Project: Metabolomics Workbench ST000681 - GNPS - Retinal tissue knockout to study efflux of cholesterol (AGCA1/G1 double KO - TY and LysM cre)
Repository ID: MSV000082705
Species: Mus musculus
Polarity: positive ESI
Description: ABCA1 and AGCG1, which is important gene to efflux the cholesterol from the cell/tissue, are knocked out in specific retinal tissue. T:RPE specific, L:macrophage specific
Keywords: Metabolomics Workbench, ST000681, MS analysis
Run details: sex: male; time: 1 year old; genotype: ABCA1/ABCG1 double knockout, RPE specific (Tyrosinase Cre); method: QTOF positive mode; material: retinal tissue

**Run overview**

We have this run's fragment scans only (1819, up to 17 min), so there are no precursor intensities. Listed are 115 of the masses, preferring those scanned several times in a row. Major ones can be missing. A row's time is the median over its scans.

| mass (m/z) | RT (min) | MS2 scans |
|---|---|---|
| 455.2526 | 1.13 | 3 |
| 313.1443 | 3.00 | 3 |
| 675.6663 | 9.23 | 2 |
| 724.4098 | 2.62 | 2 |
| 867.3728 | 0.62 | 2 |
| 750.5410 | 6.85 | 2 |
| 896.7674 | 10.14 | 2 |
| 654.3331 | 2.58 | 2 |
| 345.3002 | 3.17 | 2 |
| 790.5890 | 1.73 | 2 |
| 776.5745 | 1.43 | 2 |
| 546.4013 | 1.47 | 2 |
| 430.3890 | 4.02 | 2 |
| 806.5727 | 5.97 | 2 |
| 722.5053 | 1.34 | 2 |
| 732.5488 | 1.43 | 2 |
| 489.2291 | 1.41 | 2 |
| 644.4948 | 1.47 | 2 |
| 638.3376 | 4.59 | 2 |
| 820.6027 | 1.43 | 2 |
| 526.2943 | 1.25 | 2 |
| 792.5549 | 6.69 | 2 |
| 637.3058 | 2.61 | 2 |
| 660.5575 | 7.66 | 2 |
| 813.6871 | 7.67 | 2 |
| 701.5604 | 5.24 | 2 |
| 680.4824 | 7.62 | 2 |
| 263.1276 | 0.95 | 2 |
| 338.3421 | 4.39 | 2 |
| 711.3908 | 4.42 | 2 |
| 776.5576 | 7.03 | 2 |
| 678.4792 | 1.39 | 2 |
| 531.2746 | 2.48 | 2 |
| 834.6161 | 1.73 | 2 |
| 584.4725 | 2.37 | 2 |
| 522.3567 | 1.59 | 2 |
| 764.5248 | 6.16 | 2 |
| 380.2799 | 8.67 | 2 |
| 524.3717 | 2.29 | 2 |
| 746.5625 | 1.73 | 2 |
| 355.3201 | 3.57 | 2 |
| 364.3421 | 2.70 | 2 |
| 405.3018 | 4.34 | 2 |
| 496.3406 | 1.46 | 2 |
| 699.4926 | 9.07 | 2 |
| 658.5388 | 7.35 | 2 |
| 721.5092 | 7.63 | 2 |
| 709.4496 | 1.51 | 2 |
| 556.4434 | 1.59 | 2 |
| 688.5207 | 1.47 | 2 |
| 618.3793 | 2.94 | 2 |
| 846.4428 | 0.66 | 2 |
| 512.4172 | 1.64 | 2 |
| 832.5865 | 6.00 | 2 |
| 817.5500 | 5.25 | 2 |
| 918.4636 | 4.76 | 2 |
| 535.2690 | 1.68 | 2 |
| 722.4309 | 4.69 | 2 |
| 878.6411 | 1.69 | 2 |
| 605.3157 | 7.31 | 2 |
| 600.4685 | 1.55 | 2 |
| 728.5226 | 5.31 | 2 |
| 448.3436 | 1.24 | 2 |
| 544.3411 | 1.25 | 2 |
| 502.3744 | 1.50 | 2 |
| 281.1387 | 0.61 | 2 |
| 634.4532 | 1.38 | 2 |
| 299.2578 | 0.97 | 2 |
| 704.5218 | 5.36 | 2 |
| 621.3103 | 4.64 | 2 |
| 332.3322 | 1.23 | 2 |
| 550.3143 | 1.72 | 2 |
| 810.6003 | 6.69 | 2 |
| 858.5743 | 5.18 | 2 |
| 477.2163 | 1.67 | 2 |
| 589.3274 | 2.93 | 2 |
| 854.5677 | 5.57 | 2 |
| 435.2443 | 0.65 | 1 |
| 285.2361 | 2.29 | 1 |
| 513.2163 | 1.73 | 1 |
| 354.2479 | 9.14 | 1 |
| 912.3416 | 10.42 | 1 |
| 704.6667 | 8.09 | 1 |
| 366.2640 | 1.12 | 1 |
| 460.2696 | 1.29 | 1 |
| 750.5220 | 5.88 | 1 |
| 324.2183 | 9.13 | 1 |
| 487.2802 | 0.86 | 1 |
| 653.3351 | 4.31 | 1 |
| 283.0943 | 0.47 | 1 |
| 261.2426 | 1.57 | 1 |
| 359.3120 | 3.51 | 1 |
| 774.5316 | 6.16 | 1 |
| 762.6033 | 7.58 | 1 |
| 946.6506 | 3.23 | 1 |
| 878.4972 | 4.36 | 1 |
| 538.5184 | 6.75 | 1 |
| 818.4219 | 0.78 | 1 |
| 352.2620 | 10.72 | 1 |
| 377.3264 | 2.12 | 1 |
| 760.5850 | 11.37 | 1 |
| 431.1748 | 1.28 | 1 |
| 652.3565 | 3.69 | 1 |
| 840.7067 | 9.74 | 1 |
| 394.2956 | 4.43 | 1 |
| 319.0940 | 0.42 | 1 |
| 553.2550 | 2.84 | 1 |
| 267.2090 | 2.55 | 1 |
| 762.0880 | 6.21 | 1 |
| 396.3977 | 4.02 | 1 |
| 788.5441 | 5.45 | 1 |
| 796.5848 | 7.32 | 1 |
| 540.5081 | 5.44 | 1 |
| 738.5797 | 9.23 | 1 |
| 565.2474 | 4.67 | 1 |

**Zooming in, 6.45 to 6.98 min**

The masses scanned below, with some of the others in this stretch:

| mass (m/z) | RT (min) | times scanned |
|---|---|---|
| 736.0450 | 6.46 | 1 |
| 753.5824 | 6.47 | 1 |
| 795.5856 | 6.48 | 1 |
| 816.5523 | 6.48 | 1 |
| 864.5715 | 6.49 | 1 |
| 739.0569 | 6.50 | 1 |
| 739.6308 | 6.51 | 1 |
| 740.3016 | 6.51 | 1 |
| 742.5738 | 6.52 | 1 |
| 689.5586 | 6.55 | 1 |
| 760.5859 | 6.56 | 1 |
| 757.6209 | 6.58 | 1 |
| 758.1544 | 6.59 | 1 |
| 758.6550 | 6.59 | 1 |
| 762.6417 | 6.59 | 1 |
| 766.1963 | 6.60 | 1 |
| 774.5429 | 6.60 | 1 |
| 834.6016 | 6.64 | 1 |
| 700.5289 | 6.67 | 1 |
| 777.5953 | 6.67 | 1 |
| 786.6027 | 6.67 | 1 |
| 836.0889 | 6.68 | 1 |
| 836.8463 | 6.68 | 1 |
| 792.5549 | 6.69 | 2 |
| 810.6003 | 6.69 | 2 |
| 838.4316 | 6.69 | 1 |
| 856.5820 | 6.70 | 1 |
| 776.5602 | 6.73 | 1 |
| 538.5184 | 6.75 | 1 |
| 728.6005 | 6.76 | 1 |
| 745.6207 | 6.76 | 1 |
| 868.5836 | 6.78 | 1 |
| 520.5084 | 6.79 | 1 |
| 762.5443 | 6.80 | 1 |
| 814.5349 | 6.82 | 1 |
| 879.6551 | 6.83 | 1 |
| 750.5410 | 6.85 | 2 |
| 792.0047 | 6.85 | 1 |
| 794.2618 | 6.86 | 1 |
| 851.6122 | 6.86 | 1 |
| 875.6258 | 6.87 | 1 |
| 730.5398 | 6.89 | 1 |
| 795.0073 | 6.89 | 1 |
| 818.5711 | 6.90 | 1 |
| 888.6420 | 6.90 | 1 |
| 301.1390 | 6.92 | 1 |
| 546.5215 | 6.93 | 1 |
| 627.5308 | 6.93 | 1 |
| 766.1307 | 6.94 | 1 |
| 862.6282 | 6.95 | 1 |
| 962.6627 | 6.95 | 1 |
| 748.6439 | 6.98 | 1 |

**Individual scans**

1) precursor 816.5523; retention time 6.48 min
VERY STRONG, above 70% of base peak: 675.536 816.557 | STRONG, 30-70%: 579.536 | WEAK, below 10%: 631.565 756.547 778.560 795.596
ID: [M+H]+ of PE 42:8, C47H78NO8P (rule-based lipid annotation).
Peak assignments:
579.536: C37H71O4+
631.565: C41H75O4+ (C6H4NO4P lost)
675.536: C45H71O4+ (C2H8NO4P lost)
816.557: C47H79NO8P+ (precursor)

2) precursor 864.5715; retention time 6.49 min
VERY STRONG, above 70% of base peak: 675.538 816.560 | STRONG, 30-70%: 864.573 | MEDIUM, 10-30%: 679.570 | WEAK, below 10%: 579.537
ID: Level 4: C48H83NO10P+.
Peak assignments:
579.537: C37H71O4+
864.573: C48H83NO10P+ (precursor)

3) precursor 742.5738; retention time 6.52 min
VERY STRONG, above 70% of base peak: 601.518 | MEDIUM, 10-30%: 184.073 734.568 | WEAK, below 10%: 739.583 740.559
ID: Ion formula probably C42H81NO7P+.
Peak assignments:
184.073: C5H15NO4P+
601.518: C39H69O4+

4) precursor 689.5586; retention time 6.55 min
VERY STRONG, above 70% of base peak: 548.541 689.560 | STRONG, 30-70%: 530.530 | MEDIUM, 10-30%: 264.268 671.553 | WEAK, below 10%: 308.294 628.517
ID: C38H78N2O6P+; most likely C38H77N2O6P as [M+H]+. No structure assigned. Likely class: Organic phosphoric acids and derivatives.
Peak assignments:
264.268: C18H34N+
308.294: C20H38NO+
530.530: C36H68NO+
548.541: C36H70NO2+ (C2H8NO4P lost)
671.553: C38H76N2O5P+ (H2O lost)
689.560: C38H78N2O6P+ (precursor)

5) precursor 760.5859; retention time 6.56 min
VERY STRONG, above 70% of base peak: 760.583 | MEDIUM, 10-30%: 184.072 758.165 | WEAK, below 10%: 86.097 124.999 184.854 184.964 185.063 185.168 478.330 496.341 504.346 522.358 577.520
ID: Level 3: PC 34:1 | C42H82NO8P | [M+H]+.
Peak assignments:
86.097: C5H12N+
124.999: C2H6O4P+
184.072: C5H15NO4P+
478.330: C24H49NO6P+
496.341: C24H51NO7P+
504.346: C26H51NO6P+
522.358: C26H53NO7P+
577.520: C37H69O4+ (C5H14NO4P lost)
760.583: C42H83NO8P+ (precursor)

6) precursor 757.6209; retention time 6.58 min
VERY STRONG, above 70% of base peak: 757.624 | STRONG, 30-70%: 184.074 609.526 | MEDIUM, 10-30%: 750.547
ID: SM 38:2;O2, C43H85N2O6P, [M+H]+; sphingomyelin by its class-specific fragments.
Peak assignments:
184.074: C5H15NO4P+
757.624: C43H86N2O6P+ (precursor)

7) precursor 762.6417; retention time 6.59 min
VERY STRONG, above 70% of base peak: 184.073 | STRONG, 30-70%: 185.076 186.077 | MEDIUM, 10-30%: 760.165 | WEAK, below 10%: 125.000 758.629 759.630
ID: ether phosphatidylcholine; PC O-35:0; C43H88NO7P; [M+H]+.
Peak assignments:
125.000: C2H6O4P+
184.073: C5H15NO4P+

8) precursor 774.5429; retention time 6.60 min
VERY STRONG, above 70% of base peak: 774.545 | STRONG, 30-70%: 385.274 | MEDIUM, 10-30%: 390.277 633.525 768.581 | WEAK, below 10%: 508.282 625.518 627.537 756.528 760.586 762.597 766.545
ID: Composition C45H77NO7P+; not identified further. Likely class: Glycerophospholipids.
Peak assignments:
508.282: C27H43NO6P+
633.525: C43H69O3+ (C2H8NO4P lost)
756.528: C45H75NO6P+ (H2O lost)
774.545: C45H77NO7P+ (precursor)

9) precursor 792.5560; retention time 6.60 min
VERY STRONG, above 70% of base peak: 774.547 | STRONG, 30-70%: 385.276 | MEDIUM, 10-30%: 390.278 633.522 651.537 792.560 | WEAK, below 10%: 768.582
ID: Ion formula probably C45H79NO8P+.
Peak assignments:
651.537: C43H71O4+ (C2H8NO4P lost)
774.547: C45H77NO7P+ (H2O lost)
792.560: C45H79NO8P+ (precursor)
Structure candidates for C45H78NO8P [M+H]+, most likely first:
LPE-N (FA)40:6|LPE-N (FA 18:0)22:6, CCC=CCC=CCC=CCC=CCC=CCC=CCCC(=O)OCC(O)COP(=O)(O)OCCNC(=O)CCCCCCCCCCCCCCCCC: 0.11
none of these: 0.89

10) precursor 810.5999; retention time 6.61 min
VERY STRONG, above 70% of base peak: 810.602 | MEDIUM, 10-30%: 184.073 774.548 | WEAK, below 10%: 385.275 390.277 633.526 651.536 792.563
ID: PC 38:4, C46H84NO8P, [M+H]+; phosphatidylcholine by its class-specific fragments.
Peak assignments:
184.073: C5H15NO4P+
385.275: C25H37O3+
810.602: C46H85NO8P+ (precursor)

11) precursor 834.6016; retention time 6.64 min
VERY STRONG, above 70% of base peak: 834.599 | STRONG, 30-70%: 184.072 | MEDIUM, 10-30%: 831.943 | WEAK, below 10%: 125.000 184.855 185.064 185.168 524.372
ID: phosphatidylcholine; PC 40:6; C48H84NO8P; [M+H]+. Only the total of carbons and double bonds is known.
Peak assignments:
125.000: C2H6O4P+
184.072: C5H15NO4P+
834.599: C48H85NO8P+ (precursor)

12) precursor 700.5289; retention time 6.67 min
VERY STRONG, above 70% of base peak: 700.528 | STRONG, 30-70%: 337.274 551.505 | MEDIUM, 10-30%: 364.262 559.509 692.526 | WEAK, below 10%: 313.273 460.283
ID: Composition C39H75NO7P+; not identified further. Likely class: Glycerophospholipids.
Peak assignments:
313.273: C19H37O3+
337.274: C21H37O3+
460.283: C23H43NO6P+
551.505: C35H67O4+ (C4H8NO3P lost)
559.509: C37H67O3+ (C2H8NO4P lost)
700.528: C39H75NO7P+ (precursor)

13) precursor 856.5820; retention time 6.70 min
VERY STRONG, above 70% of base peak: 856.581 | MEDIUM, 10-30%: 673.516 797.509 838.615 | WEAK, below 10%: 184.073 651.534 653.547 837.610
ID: Elutes with scan 11, and the two masses fit one molecule, C48H84NO8P, as [M+H]+ there and [M+Na]+ here. That would make the ion C48H84NNaO8P+.
Peak assignments:
797.509: C45H75NaO8P+ (C3H9N lost)
856.581: C48H84NNaO8P+ (precursor)

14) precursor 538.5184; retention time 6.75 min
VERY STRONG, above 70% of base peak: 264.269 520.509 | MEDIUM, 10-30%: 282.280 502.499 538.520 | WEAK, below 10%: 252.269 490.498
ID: [M+H]+ of Cer 18:1;O2/16:0, C34H67NO3 (rule-based lipid annotation).
Peak assignments:
252.269: C17H34N+
264.269: C18H34N+
282.280: C18H36NO+
490.498: C33H64NO+ (CH4O2 lost)
502.499: C34H64NO+ (2 H2O lost)
520.509: C34H66NO2+ (H2O lost)
538.520: C34H68NO3+ (precursor)

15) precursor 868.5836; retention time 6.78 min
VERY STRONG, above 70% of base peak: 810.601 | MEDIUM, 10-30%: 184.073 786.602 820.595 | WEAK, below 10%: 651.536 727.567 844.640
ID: Ion formula probably C51H83NO8P+.

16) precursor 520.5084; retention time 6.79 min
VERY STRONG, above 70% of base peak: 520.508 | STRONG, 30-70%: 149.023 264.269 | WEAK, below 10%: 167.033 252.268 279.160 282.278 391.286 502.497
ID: Elutes with scan 14, and the two masses fit one molecule, C34H67NO3, as [M+H]+ there and [M+H-H2O]+ here. So this ion is probably C34H66NO2+.
Peak assignments:
252.268: C17H34N+
264.269: C18H34N+
282.278: C18H36NO+
502.497: C34H64NO+ (H2O lost)
520.508: C34H66NO2+ (precursor)

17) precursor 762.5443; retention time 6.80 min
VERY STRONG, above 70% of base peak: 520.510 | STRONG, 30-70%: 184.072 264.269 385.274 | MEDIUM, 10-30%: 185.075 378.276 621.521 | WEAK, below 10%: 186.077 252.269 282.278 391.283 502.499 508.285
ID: Ion formula probably C44H77NO7P+. Likely class: Glycerophospholipids.
Peak assignments:
184.072: C5H15NO4P+
252.269: C17H34N+
264.269: C18H34N+
282.278: C18H36NO+
391.283: C24H39O4+
502.499: C34H64NO+
508.285: C27H43NO6P+
520.510: C34H66NO2+

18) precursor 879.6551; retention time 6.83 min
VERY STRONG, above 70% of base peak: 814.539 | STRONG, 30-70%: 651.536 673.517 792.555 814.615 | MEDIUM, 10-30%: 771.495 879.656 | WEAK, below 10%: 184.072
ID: Ion formula probably C50H92N2O8P+.

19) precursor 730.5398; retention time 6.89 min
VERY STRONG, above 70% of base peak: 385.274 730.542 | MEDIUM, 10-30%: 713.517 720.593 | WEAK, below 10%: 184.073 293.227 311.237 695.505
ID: The fragments point to diacylglycerol: DG 22:6_22:6, C47H68O5, [M+NH4]+.
Peak assignments:
293.227: C22H29+
311.237: C22H31O+
385.274: C25H37O3+
695.505: C47H67O4+ (H2O + NH3 lost)
713.517: C47H69O5+ (NH3 lost)
730.542: C47H72NO5+ (precursor)

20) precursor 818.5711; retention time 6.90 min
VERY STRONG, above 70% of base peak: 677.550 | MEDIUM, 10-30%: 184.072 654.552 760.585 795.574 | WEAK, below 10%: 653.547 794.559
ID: Composition C47H81NO8P+; not identified further. Likely class: Glycerophospholipids.
Peak assignments:
184.072: C5H15NO4P+
677.550: C45H73O4+ (C2H8NO4P lost)

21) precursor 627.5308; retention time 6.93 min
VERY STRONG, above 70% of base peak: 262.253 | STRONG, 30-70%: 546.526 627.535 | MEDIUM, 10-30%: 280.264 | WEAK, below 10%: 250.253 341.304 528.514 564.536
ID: Candidate ion formulas, none certain: C36H71N2O6+ 0.37. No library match.

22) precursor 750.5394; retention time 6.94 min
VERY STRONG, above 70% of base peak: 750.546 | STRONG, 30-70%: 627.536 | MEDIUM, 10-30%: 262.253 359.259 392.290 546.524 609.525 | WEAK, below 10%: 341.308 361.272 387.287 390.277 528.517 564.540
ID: C43H77NO7P+; most likely C43H76NO7P as [M+H]+. No structure assigned. Likely class: Glycerophospholipids.
Peak assignments:
262.253: C18H32N+
359.259: C23H35O3+
361.272: C23H37O3+
387.287: C25H39O3+
392.290: C20H43NO4P+
528.517: C36H66NO+
546.524: C36H68NO2+
609.525: C41H69O3+ (C2H8NO4P lost)
627.536: C41H71O4+ (C2H6NO3P lost)
750.546: C43H77NO7P+ (precursor)

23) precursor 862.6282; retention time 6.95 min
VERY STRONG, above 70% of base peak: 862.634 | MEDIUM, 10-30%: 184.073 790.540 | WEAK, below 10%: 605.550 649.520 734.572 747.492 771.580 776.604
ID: PC 42:6, C50H88NO8P, [M+H]+; phosphatidylcholine by its class-specific fragments.
Peak assignments:
184.073: C5H15NO4P+
605.550: C39H73O4+
747.492: C43H72O8P+ (C7H17N lost)
790.540: C45H77NO8P+ (C5H12 lost)
862.634: C50H89NO8P+ (precursor)

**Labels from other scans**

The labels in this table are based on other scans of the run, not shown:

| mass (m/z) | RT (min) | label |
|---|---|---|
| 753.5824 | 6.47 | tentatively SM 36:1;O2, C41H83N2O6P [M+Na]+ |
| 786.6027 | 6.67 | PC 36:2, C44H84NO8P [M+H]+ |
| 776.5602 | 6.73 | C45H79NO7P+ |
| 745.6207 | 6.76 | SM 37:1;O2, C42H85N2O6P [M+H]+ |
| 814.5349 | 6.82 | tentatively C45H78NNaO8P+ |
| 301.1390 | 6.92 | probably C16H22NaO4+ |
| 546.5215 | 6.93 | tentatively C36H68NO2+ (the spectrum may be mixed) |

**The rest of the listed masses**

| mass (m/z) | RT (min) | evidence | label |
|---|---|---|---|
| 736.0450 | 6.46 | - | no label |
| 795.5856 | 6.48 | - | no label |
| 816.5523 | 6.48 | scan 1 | PE 42:8, C47H78NO8P [M+H]+ |
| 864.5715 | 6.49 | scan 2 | C48H83NO10P+ |
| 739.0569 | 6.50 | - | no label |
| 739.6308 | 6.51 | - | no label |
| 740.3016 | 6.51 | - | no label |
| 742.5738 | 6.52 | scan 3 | tentatively C42H81NO7P+ |
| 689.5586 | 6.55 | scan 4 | probably C38H77N2O6P [M+H]+ |
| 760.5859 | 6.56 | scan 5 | PC 34:1, C42H82NO8P [M+H]+ |
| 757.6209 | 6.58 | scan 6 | SM 38:2;O2, C43H85N2O6P [M+H]+ |
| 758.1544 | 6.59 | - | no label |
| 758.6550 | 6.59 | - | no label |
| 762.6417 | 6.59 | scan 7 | PC O-35:0, C43H88NO7P [M+H]+ |
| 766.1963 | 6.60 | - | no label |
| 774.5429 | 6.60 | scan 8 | C45H77NO7P+ |
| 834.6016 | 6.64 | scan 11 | PC 40:6, C48H84NO8P [M+H]+ |
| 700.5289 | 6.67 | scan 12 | C39H75NO7P+ |
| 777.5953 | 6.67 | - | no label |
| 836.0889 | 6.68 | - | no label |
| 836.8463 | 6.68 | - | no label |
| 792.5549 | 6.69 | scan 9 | tentatively C45H79NO8P+ |
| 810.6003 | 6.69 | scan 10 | PC 38:4, C46H84NO8P [M+H]+ |
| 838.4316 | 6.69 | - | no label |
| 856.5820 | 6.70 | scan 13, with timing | probably [M+Na]+ of the molecule that gives 834.6016 (PC 40:6) |
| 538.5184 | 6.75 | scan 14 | Cer 18:1;O2/16:0, C34H67NO3 [M+H]+ |
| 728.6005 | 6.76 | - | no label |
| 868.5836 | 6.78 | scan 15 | tentatively C51H83NO8P+ |
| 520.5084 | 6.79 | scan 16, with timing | probably [M+H-H2O]+ of the molecule that gives 538.5184 (Cer 18:1;O2/16:0) |
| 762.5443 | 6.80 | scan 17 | tentatively C44H77NO7P+ |
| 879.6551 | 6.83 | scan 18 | tentatively C50H92N2O8P+ |
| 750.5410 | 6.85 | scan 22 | probably C43H76NO7P [M+H]+ |
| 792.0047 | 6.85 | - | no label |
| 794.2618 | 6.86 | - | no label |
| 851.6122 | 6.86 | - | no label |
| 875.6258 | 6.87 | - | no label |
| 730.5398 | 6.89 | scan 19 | DG 22:6_22:6, C47H68O5 [M+NH4]+ |
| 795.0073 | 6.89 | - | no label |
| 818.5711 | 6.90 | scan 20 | C47H81NO8P+ |
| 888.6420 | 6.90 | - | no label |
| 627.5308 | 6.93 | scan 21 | no label |
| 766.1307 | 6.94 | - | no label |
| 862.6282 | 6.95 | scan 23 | PC 42:6, C50H88NO8P [M+H]+ |
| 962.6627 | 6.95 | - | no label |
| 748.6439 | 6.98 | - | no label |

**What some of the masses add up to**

- At 6.64 min, 2 masses probably come from one molecule, PC 40:6 (C48H84NO8P): 834.6016 [M+H]+ and 856.5820 [M+Na]+.
- At 6.75 min, 2 masses probably come from one molecule, Cer 18:1;O2/16:0 (C34H67NO3): 538.5184 [M+H]+ and 520.5084 [M+H-H2O]+.